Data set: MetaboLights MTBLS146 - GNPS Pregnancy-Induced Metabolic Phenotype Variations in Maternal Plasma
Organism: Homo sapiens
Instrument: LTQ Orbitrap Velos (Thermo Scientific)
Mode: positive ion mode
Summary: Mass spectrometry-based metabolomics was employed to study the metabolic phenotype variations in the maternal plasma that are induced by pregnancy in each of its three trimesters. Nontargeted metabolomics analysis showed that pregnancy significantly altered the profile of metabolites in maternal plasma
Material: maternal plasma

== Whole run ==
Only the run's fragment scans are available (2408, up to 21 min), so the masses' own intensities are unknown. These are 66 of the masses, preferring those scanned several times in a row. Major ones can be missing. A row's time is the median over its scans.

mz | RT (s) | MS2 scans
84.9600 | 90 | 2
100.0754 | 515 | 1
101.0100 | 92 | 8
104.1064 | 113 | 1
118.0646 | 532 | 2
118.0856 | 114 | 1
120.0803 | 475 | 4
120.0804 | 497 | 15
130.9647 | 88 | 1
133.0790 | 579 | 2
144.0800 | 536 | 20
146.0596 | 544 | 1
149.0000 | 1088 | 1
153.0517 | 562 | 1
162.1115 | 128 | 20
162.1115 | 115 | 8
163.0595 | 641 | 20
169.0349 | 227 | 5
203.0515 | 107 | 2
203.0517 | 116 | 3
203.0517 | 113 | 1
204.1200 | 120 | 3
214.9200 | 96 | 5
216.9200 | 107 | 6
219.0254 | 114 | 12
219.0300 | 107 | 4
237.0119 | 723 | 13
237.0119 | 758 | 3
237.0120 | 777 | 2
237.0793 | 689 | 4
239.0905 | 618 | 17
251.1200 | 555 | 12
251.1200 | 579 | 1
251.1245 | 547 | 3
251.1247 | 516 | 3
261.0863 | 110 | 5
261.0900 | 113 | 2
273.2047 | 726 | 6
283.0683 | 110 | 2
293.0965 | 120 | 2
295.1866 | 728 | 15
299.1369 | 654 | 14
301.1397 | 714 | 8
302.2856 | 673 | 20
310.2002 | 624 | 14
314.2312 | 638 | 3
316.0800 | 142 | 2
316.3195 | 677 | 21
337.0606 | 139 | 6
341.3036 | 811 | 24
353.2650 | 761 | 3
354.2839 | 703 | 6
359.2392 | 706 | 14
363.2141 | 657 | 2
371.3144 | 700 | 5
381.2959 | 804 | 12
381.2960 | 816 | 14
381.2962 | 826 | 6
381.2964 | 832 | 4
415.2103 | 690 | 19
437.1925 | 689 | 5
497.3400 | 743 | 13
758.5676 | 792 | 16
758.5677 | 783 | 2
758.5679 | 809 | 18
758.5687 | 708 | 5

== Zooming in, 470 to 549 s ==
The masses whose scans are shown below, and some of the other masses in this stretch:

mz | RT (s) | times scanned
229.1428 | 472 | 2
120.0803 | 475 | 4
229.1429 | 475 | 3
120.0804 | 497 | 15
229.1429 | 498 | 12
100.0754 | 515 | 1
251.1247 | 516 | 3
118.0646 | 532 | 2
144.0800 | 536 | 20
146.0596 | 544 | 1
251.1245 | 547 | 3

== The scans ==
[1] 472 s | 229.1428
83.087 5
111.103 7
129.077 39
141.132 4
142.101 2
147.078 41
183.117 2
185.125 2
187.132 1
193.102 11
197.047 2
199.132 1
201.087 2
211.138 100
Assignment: Tentative composition C12H21O4+. A better scan would help confirm this. Some main peaks are unassigned, so the spectrum may be mixed.

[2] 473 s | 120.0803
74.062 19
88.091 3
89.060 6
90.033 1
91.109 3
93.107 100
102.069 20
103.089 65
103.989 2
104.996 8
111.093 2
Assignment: Tentative composition C8H10N+. A better scan would help confirm this. Some main peaks are unassigned, so the spectrum may be mixed.

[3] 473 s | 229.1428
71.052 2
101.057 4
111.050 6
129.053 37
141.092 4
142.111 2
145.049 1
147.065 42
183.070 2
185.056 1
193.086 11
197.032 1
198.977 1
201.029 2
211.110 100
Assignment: Tentative composition C12H21O4+. A better scan would help confirm this. Some main peaks are unassigned, so the spectrum may be mixed.

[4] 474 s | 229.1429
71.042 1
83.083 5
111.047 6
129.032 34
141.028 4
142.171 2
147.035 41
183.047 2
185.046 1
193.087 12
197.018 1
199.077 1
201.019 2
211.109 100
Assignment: Tentative composition C12H21O4+. A better scan would help confirm this. Some main peaks are unassigned, so the spectrum may be mixed.

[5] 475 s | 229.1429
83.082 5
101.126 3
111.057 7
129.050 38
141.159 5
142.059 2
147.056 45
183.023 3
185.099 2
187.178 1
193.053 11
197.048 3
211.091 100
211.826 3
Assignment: Tentative composition C12H21O4+. A better scan would help confirm this. Some main peaks are unassigned, so the spectrum may be mixed.

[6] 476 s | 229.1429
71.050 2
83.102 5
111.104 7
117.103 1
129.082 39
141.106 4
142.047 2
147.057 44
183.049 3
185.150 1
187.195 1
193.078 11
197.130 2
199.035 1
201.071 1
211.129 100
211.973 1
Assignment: Tentative composition C12H21O4+. A better scan would help confirm this.

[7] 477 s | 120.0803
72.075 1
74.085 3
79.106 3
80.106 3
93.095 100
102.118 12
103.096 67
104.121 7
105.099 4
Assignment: Tentative composition C8H10N+. A better scan would help confirm this. Some main peaks are unassigned, so the spectrum may be mixed.

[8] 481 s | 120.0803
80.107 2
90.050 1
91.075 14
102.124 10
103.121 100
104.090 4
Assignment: Tentative composition C8H10N+. A better scan would help confirm this. Some main peaks are unassigned, so the spectrum may be mixed.

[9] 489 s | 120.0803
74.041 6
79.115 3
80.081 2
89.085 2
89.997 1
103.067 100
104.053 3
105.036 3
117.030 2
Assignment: Tentative composition C8H10N+. A better scan would help confirm this. Some main peaks are unassigned, so the spectrum may be mixed.

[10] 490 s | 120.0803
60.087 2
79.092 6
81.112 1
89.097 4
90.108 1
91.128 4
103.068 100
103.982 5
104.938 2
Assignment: Tentative composition C8H10N+. A better scan would help confirm this. Some main peaks are unassigned, so the spectrum may be mixed.

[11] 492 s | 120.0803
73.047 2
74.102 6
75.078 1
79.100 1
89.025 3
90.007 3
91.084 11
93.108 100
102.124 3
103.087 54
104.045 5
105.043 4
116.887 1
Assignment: Tentative composition C8H10N+. A better scan would help confirm this. Some main peaks are unassigned, so the spectrum may be mixed.

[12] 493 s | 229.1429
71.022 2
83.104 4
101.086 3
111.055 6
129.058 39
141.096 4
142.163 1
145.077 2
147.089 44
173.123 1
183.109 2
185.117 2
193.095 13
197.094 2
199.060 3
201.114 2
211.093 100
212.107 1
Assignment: Tentative composition C12H21O4+. A better scan would help confirm this. Some main peaks are unassigned, so the spectrum may be mixed.

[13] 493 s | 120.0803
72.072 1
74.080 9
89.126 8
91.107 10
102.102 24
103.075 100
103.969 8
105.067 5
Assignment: Tentative composition C8H10N+. A better scan would help confirm this. Some main peaks are unassigned, so the spectrum may be mixed.

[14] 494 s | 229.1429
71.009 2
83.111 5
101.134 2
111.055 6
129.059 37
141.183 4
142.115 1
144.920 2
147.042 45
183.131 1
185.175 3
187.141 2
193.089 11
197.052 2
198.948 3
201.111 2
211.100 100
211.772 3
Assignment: Tentative composition C12H21O4+. A better scan would help confirm this. Some main peaks are unassigned, so the spectrum may be mixed.

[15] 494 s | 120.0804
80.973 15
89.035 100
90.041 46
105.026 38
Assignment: Tentative composition C8H10N+. A better scan would help confirm this. Some main peaks are unassigned, so the spectrum may be mixed.

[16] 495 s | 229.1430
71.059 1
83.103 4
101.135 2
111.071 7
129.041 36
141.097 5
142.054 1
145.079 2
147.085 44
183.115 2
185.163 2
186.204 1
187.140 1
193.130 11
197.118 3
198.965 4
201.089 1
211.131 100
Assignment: Tentative composition C12H21O4+. A better scan would help confirm this.

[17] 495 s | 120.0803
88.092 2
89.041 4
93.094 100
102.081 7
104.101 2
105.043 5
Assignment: Tentative composition C8H10N+. A better scan would help confirm this. Some main peaks are unassigned, so the spectrum may be mixed.

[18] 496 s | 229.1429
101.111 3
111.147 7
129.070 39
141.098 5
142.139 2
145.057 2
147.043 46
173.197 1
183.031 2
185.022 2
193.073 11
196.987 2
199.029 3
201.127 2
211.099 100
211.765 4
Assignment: Tentative composition C12H21O4+. A better scan would help confirm this. Some main peaks are unassigned, so the spectrum may be mixed.

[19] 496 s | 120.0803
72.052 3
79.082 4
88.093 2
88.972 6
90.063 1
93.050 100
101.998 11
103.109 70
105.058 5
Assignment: Tentative composition C8H10N+. A better scan would help confirm this. Some main peaks are unassigned, so the spectrum may be mixed.

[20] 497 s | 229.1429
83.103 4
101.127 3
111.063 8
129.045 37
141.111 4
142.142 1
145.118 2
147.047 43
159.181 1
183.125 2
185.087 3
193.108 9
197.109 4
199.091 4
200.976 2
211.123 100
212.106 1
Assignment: Tentative composition C12H21O4+. A better scan would help confirm this. Some main peaks are unassigned, so the spectrum may be mixed.

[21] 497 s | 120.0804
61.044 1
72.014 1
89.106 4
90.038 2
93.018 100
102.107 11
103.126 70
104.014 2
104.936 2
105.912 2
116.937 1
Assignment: Tentative composition C8H10N+. A better scan would help confirm this. Some main peaks are unassigned, so the spectrum may be mixed.

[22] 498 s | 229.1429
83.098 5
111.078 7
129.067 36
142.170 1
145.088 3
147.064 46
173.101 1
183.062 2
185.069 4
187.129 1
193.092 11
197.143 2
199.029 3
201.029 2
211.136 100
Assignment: Tentative composition C12H21O4+. A better scan would help confirm this.

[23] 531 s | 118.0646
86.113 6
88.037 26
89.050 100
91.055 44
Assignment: Tentative composition C8H8N+. Some main peaks are unassigned, so the spectrum may be mixed.

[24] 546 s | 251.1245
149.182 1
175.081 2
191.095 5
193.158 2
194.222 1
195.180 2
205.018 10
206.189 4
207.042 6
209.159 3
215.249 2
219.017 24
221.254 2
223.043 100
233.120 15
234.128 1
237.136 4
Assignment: Ion formula C12H20NaO4+; adduct and structure open. Another ion of the same compound would help confirm this. Some main peaks are unassigned, so the spectrum may be mixed.

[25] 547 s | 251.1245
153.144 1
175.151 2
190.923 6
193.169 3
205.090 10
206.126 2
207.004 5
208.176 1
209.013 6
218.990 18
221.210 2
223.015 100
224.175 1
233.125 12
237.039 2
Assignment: Tentative composition C12H20NaO4+. Another ion of the same compound would help confirm this. Some main peaks are unassigned, so the spectrum may be mixed.

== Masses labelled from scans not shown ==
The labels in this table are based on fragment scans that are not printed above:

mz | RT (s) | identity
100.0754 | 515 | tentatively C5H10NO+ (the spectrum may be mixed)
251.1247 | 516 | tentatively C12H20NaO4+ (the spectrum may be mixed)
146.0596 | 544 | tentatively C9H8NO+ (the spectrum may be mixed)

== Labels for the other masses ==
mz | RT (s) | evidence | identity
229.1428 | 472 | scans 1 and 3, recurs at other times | tentatively C12H21O4+ (the spectrum may be mixed) (perhaps background, or a peak's tail)
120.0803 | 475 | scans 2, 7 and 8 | tentatively C8H10N+ (the spectrum may be mixed)
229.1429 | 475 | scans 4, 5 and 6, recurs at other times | tentatively C12H21O4+ (the spectrum may be mixed) (perhaps background, or a peak's tail)
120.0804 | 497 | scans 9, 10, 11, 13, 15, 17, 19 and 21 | tentatively C8H10N+ (the spectrum may be mixed)
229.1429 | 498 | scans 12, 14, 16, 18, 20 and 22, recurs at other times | tentatively C12H21O4+ (the spectrum may be mixed) (perhaps background, or a peak's tail)
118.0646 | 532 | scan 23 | tentatively C8H8N+ (the spectrum may be mixed)
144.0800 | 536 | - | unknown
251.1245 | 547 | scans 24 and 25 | probably C12H20NaO4+ (the spectrum may be mixed)